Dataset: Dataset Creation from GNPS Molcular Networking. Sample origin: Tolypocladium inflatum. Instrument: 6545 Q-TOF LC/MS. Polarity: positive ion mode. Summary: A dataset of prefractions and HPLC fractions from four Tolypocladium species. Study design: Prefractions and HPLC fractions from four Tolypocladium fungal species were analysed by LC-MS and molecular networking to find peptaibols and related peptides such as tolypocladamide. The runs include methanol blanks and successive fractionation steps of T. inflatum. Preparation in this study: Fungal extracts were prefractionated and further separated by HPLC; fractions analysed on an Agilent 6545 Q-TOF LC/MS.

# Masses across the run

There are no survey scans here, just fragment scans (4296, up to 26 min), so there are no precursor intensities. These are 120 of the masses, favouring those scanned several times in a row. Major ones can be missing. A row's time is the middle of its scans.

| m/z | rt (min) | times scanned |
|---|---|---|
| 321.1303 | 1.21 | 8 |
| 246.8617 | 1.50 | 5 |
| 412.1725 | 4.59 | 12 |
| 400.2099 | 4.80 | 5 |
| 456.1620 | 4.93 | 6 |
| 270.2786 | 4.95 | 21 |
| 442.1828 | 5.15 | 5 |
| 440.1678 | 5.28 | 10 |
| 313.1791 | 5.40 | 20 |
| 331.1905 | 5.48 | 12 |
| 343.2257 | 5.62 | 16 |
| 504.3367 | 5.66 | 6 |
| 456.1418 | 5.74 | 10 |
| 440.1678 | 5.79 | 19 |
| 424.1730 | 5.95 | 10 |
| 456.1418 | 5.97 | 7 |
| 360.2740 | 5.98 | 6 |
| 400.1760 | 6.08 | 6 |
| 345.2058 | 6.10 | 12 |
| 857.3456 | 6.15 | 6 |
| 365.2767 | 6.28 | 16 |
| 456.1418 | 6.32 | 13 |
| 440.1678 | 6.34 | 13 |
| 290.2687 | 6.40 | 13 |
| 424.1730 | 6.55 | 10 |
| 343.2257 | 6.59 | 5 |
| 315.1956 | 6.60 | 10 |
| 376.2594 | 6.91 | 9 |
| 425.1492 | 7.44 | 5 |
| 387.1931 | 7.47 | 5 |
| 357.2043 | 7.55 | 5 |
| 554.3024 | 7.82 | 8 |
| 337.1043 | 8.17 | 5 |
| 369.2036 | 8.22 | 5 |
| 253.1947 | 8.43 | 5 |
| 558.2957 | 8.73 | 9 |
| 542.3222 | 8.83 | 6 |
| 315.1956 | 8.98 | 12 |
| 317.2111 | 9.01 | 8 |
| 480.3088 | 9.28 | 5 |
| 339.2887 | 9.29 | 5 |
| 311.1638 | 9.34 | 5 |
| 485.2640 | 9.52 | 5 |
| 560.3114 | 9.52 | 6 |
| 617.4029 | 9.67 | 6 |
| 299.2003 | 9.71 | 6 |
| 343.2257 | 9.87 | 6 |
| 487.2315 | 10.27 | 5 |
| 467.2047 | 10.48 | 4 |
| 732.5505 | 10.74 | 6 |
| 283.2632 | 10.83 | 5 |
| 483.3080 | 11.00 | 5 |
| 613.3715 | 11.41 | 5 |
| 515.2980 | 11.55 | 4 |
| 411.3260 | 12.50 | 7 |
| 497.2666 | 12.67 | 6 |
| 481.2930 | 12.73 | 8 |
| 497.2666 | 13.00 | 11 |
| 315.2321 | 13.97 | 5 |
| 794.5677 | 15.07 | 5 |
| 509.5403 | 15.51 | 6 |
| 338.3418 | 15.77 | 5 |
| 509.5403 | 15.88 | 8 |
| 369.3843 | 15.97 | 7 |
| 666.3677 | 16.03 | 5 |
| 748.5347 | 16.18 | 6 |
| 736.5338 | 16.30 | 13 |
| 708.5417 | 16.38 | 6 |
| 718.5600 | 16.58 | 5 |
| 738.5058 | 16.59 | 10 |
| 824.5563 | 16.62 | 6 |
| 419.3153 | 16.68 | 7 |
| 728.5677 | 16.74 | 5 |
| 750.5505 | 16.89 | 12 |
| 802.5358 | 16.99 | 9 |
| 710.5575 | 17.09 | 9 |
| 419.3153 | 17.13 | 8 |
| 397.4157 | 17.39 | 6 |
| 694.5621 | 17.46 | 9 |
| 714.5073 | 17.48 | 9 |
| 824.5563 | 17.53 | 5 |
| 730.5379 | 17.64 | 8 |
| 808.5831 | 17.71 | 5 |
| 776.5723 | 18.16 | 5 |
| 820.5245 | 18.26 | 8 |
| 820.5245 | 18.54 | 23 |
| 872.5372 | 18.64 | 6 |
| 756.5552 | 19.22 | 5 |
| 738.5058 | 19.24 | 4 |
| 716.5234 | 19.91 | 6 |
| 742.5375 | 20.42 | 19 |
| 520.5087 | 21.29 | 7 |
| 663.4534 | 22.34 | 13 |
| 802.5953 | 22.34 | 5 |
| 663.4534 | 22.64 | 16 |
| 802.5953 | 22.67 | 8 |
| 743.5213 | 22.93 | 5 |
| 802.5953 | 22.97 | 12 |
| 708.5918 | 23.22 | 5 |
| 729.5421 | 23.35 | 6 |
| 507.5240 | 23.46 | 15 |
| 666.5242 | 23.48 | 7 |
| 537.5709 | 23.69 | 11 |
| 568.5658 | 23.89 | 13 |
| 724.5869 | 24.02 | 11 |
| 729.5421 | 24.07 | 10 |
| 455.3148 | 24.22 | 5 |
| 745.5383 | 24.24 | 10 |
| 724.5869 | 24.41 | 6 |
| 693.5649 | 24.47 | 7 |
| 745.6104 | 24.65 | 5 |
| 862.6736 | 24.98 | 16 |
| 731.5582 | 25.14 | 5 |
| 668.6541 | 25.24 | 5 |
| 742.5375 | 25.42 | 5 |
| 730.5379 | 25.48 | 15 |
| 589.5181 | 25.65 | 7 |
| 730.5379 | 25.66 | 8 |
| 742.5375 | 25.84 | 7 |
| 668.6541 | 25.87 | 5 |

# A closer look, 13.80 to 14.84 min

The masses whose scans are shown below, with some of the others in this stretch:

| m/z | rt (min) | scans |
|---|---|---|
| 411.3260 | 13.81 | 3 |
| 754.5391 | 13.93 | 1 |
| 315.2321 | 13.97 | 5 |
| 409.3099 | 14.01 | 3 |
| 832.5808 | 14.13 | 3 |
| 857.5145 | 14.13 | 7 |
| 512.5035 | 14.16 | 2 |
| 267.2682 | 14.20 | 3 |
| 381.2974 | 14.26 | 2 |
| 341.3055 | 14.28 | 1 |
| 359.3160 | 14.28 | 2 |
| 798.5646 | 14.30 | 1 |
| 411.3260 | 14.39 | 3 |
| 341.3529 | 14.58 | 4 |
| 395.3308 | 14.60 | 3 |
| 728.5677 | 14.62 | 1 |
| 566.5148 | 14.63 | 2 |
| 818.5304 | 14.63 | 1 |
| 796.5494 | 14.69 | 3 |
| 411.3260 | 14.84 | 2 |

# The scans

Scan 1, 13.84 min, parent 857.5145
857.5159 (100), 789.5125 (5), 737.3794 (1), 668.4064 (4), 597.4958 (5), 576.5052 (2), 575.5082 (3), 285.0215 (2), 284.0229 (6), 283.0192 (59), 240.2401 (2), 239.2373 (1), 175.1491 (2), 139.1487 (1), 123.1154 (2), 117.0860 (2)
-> Probably PI 34:2, C43H79O13P, as [M+Na]+.
Peak formulas, by exact mass:
  m/z 857.5159 C43H79NaO13P+ precursor
  m/z 283.0192 C6H13NaO9P+

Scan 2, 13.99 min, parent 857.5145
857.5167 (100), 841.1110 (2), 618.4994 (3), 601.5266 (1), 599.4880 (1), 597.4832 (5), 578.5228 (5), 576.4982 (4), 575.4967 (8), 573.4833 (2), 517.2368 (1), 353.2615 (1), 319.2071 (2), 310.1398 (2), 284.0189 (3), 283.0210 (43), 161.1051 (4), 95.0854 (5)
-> Likely formula C43H79O13P ([M+Na]+, ion C43H79NaO13P+). Class: Glycerophospholipids. A better scan would help confirm this.
Peak formulas, by exact mass:
  m/z 597.4832 C37H66NaO4+
  m/z 95.0854 C7H11+

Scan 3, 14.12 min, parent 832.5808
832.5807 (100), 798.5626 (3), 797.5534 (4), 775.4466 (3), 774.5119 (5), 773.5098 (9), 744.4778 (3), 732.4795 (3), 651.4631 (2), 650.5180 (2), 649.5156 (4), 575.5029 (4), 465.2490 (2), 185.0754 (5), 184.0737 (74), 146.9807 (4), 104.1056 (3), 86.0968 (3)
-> Tentative composition C46H84NNaO8P+. Class: Glycerophospholipids. This ion alone may not settle the call.
Peak formulas, by exact mass:
  m/z 832.5807 C46H84NNaO8P+ precursor
  m/z 773.5098 C43H75NaO8P+ loss of C3H9N
  m/z 86.0968 C5H12N+

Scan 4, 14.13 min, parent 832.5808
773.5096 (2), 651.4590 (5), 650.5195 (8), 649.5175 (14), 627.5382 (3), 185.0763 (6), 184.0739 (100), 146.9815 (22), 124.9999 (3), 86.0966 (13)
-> Tentative composition C46H84NNaO8P+. This ion alone may not settle the call.
Peak formulas, by exact mass:
  m/z 146.9815 C2H5NaO4P+
  m/z 86.0966 C5H12N+

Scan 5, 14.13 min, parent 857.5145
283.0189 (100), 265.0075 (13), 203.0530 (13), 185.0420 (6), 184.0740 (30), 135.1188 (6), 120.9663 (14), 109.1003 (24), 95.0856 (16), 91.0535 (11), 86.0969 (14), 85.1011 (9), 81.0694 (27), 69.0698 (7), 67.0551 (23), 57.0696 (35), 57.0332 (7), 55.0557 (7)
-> Fragments with one fitting formula: 95.0856 C7H11+, 86.0969 C5H12N+, 85.1011 C6H13+, 81.0694 C6H9+, 69.0698 C5H9+, 57.0696 C4H9+, 57.0332 C3H5O+. No formula scored well. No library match.

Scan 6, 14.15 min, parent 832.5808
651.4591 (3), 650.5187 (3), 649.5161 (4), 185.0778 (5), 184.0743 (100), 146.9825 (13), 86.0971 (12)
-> Tentative composition C46H84NNaO8P+. This ion alone may not settle the call.
Peak formulas, by exact mass:
  m/z 146.9825 C2H5NaO4P+
  m/z 86.0971 C5H12N+

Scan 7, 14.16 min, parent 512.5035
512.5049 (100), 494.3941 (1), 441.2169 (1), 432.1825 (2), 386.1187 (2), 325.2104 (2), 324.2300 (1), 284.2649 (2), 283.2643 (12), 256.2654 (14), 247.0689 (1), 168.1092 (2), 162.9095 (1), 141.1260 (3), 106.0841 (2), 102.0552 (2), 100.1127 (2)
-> Tentative composition C32H66NO3+. A better scan would help confirm this.

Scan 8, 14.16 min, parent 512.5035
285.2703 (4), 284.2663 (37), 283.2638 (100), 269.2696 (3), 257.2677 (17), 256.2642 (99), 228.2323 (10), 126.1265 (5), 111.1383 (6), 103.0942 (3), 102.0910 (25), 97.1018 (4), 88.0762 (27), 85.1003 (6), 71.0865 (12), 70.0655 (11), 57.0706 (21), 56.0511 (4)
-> Ion formula C32H66NO3+; adduct and structure open.
Peak formulas, by exact mass:
  m/z 283.2638 C18H35O2+
  m/z 256.2642 C16H34NO+
  m/z 228.2323 C14H30NO+
  m/z 102.0910 C5H12NO+
  m/z 88.0762 C4H10NO+
  m/z 85.1003 C6H13+
  m/z 71.0865 C5H11+
  m/z 70.0655 C4H8N+
  m/z 57.0706 C4H9+

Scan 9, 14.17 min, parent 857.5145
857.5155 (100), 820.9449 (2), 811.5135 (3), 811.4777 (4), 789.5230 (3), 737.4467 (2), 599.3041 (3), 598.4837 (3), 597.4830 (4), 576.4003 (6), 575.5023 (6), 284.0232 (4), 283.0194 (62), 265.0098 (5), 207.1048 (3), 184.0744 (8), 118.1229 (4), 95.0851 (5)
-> Likely formula C43H79O13P ([M+Na]+, ion C43H79NaO13P+). Class: Glycerophospholipids. A better scan would help confirm this.
Peak formulas, by exact mass:
  m/z 857.5155 C43H79NaO13P+ precursor
  m/z 283.0194 C6H13NaO9P+
  m/z 95.0851 C7H11+

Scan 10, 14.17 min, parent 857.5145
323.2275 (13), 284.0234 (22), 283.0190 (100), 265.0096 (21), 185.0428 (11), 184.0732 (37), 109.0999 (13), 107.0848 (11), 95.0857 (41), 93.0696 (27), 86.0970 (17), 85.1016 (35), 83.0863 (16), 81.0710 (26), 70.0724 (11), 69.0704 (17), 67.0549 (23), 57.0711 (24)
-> Fragments with one fitting formula: 95.0857 C7H11+, 93.0696 C7H9+, 86.0970 C5H12N+, 85.1016 C6H13+, 69.0704 C5H9+. No formula scored well. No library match.

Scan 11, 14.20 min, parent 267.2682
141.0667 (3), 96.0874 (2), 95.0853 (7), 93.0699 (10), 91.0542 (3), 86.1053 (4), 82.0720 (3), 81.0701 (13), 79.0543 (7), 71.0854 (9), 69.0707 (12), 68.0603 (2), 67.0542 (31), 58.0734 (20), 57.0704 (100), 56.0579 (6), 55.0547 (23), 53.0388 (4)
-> Ion formula C18H35O+; adduct and structure open.
Peak formulas, by exact mass:
  m/z 95.0853 C7H11+
  m/z 93.0699 C7H9+
  m/z 81.0701 C6H9+
  m/z 79.0543 C6H7+
  m/z 71.0854 C5H11+
  m/z 69.0707 C5H9+
  m/z 67.0542 C5H7+
  m/z 57.0704 C4H9+
  m/z 55.0547 C4H7+

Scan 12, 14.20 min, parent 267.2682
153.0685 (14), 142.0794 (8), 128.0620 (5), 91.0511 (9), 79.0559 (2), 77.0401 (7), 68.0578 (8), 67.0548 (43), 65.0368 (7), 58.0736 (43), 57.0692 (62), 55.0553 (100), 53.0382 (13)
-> Ion formula C18H35O+; adduct and structure open. A better scan would help confirm this.

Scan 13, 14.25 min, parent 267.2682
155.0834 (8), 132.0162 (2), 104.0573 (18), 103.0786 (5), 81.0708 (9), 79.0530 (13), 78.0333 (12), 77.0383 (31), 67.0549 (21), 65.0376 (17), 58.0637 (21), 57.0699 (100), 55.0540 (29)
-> Ion formula C18H35O+; adduct and structure open. A better scan would help confirm this.
Peak formulas, by exact mass:
  m/z 81.0708 C6H9+
  m/z 67.0549 C5H7+
  m/z 57.0699 C4H9+
  m/z 55.0540 C4H7+

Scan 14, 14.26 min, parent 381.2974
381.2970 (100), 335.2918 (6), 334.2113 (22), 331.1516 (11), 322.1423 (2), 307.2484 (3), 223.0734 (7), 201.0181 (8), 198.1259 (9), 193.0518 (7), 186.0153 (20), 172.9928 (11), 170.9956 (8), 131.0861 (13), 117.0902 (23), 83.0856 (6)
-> Tentative composition C21H42NaO4+. A better scan would help confirm this.

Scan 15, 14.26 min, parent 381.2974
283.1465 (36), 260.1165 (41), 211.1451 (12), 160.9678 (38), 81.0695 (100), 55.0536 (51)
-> Probably MG 18:0, C21H42O4, as [M+Na]+. This ion alone may not settle the call.
Peak formulas, by exact mass:
  m/z 81.0695 C6H9+
  m/z 55.0536 C4H7+

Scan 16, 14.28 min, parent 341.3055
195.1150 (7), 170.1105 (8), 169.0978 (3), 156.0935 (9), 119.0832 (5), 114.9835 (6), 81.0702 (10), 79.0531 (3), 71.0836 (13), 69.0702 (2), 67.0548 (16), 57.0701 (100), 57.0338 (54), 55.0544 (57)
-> A weak lead: MG 18:0, C21H42O4, [M+H-H2O]+.
Peak formulas, by exact mass:
  m/z 81.0702 C6H9+
  m/z 67.0548 C5H7+
  m/z 57.0701 C4H9+
  m/z 57.0338 C3H5O+
  m/z 55.0544 C4H7+

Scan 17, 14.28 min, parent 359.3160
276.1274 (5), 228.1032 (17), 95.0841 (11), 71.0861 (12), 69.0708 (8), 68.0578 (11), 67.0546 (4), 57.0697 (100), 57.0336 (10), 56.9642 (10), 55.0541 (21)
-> Appears at about the same time as scan 15, and the two masses fit one molecule, C21H42O4, as [M+Na]+ there and [M+H]+ here. A weak lead: MG 18:0, C21H42O4, [M+H]+.
Peak formulas, by exact mass:
  m/z 71.0861 C5H11+
  m/z 69.0708 C5H9+
  m/z 57.0697 C4H9+
  m/z 57.0336 C3H5O+
  m/z 55.0541 C4H7+

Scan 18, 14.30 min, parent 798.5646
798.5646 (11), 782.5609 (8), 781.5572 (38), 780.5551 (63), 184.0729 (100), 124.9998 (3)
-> [M+H]+ of PC 36:4;O, C44H80NO9P.
Peak formulas, by exact mass:
  m/z 798.5646 C44H81NO9P+ precursor
  m/z 780.5551 C44H79NO8P+ loss of H2O
  m/z 184.0729 C5H15NO4P+

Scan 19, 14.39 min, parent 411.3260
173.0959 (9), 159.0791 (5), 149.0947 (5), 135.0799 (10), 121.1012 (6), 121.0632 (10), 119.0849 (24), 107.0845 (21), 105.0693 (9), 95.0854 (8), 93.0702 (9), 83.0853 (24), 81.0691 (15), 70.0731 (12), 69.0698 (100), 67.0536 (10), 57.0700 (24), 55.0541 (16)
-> Ion formula C28H43O2+; adduct and structure open. Class: Steroids and steroid derivatives.
Ranked candidates for C28H42O2 [M+H]+:
  CC(C)C(C)C=CC(C)C1CCC2C3=CC(=O)C4(O)CC=CCC4(C)C3CCC21C (0.11)
  cyathisterone, CC(C)C(C)C=CC(C)C1CCC2C3=CC(=O)C4CC(=O)CCC4(C)C3CCC21C (0.07)
  none of these (0.82)
Peak formulas, by exact mass:
  m/z 173.0959 C12H13O+
  m/z 135.0799 C9H11O+
  m/z 121.1012 C9H13+
  m/z 119.0849 C9H11+
  m/z 105.0693 C8H9+
  m/z 95.0854 C7H11+
  m/z 93.0702 C7H9+
  m/z 83.0853 C6H11+
  m/z 81.0691 C6H9+
  m/z 69.0698 C5H9+
  m/z 67.0536 C5H7+
  m/z 57.0700 C4H9+
  m/z 55.0541 C4H7+

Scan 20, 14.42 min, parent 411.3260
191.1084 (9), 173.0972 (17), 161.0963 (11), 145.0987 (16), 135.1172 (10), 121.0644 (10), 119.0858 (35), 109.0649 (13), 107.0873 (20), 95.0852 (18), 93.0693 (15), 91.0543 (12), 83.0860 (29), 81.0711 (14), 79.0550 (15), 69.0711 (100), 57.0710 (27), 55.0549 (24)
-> Ion formula C28H43O2+; adduct and structure open.

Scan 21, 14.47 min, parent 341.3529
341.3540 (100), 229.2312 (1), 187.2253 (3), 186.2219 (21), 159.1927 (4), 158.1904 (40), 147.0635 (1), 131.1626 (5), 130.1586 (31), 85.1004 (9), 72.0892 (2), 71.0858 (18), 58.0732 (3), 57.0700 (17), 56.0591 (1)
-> [M+H]+ of C21H44N2O; a weak lead is 1-dodecyl-3-octylurea, CCCCCCCCCCCCNC(=O)NCCCCCCCC or something close to it. Class: Organic carbonic acids and derivatives.
Peak formulas, by exact mass:
  m/z 341.3540 C21H45N2O+ precursor
  m/z 186.2219 C12H28N+
  m/z 158.1904 C10H24N+
  m/z 130.1586 C8H20N+
  m/z 85.1004 C6H13+
  m/z 71.0858 C5H11+
  m/z 57.0700 C4H9+

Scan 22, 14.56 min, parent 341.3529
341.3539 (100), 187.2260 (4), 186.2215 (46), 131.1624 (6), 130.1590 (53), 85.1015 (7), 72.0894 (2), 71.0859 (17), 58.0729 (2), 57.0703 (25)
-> [M+H]+ of C21H44N2O; a weak lead is 1-dodecyl-3-octylurea, CCCCCCCCCCCCNC(=O)NCCCCCCCC or something close to it. Class: Organic carbonic acids and derivatives.
Peak formulas, by exact mass:
  m/z 341.3539 C21H45N2O+ precursor
  m/z 186.2215 C12H28N+
  m/z 130.1590 C8H20N+
  m/z 85.1015 C6H13+
  m/z 71.0859 C5H11+
  m/z 57.0703 C4H9+

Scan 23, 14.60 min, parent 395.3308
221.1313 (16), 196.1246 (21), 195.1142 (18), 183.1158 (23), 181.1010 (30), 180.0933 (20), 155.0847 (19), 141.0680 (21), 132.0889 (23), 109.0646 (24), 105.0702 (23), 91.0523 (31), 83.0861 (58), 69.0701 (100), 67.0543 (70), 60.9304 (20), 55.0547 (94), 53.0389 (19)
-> Tentative composition C28H43O+.
Peak formulas, by exact mass:
  m/z 196.1246 C15H16+•
  m/z 181.1010 C14H13+
  m/z 180.0933 C14H12+•
  m/z 155.0847 C12H11+
  m/z 109.0646 C7H9O+
  m/z 105.0702 C8H9+
  m/z 83.0861 C6H11+
  m/z 69.0701 C5H9+
  m/z 67.0543 C5H7+
  m/z 55.0547 C4H7+
  m/z 53.0389 C4H5+

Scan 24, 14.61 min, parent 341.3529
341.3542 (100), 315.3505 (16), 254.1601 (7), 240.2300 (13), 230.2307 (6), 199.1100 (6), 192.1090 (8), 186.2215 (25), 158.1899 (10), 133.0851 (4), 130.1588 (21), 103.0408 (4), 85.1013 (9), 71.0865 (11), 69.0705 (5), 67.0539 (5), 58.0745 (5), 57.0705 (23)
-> Tentative composition C21H45N2O+.
Ranked candidates for C21H44N2O [M+H]+:
  1-dodecyl-3-(2,2,3,3-tetramethylbutyl)urea, CCCCCCCCCCCCNC(=O)NCC(C)(C)C(C)(C)C (0.17)
  1-dodecyl-3-octylurea, CCCCCCCCCCCCNC(=O)NCCCCCCCC (0.17)
  icosylurea, CCCCCCCCCCCCCCCCCCCCNC(N)=O (0.06)
  18-methylnonadecylurea, CC(C)CCCCCCCCCCCCCCCCCNC(N)=O (0.04)
  none of these (0.56)
Peak formulas, by exact mass:
  m/z 341.3542 C21H45N2O+ precursor
  m/z 186.2215 C12H28N+
  m/z 158.1899 C10H24N+
  m/z 130.1588 C8H20N+
  m/z 85.1013 C6H13+
  m/z 71.0865 C5H11+
  m/z 69.0705 C5H9+
  m/z 67.0539 C5H7+
  m/z 57.0705 C4H9+

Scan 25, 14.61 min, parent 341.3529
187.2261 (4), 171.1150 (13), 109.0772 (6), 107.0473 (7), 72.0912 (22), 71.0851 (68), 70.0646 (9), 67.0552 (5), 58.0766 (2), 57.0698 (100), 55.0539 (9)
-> Likely formula C21H44N2O ([M+H]+, ion C21H45N2O+).
Peak formulas, by exact mass:
  m/z 71.0851 C5H11+
  m/z 70.0646 C4H8N+
  m/z 67.0552 C5H7+
  m/z 57.0698 C4H9+
  m/z 55.0539 C4H7+

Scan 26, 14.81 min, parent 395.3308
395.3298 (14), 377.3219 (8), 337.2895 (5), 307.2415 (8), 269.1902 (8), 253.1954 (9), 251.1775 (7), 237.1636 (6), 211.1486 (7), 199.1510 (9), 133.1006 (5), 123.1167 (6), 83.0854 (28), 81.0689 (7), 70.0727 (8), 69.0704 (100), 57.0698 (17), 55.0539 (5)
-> Ion formula C28H43O+; adduct and structure open. Class: Steroids and steroid derivatives.
Peak formulas, by exact mass:
  m/z 395.3298 C28H43O+ precursor
  m/z 337.2895 C25H37+ loss of C3H6O
  m/z 307.2415 C23H31+ loss of C5H12O
  m/z 269.1902 C19H25O+
  m/z 253.1954 C19H25+
  m/z 237.1636 C18H21+
  m/z 211.1486 C16H19+
  m/z 133.1006 C10H13+
  m/z 123.1167 C9H15+
  m/z 83.0854 C6H11+
  m/z 81.0689 C6H9+
  m/z 69.0704 C5H9+
  m/z 57.0698 C4H9+
  m/z 55.0539 C4H7+

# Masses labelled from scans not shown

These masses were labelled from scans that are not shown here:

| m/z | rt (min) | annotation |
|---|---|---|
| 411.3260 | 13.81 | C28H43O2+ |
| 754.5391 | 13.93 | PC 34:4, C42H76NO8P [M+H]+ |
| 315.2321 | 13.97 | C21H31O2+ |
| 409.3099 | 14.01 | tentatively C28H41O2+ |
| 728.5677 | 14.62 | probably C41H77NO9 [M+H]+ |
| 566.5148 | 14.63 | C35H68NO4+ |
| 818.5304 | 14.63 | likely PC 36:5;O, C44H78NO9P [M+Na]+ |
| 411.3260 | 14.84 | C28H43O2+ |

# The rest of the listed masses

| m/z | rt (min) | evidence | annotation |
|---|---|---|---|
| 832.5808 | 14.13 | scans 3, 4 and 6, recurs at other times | tentatively C46H84NNaO8P+ (perhaps background, or a peak's tail) |
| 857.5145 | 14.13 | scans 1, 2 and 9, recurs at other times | likely PI 34:2, C43H79O13P [M+Na]+ (perhaps background, or a peak's tail) |
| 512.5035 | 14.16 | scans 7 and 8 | tentatively C32H66NO3+ |
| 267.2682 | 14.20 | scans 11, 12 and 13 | C18H35O+ |
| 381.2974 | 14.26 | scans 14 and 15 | likely MG 18:0, C21H42O4 [M+Na]+ |
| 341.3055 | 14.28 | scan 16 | tentatively MG 18:0, C21H42O4 [M+H-H2O]+ |
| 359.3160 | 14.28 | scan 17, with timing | probably [M+H]+ of the molecule that gives 381.2974 (likely MG 18:0) |
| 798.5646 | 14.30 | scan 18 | PC 36:4;O, C44H80NO9P [M+H]+ |
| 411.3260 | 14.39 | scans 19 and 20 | C28H43O2+ |
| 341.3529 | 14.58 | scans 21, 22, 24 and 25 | tentatively 1-dodecyl-3-octylurea or an isomer, C21H44N2O [M+H]+, usually a lab contaminant |
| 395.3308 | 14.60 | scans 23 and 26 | tentatively C28H43O+ |
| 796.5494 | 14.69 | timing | probably [M+H]+ of the molecule that gives 818.5304 (likely PC 36:5;O) |

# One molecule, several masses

- At 14.26 min, 2 masses probably come from one molecule, likely MG 18:0 (C21H42O4): 381.2974 [M+Na]+ and 359.3160 [M+H]+.
- At 14.63 min, 2 masses probably come from one molecule, likely PC 36:5;O (C44H78NO9P): 818.5304 [M+Na]+ and 796.5494 [M+H]+.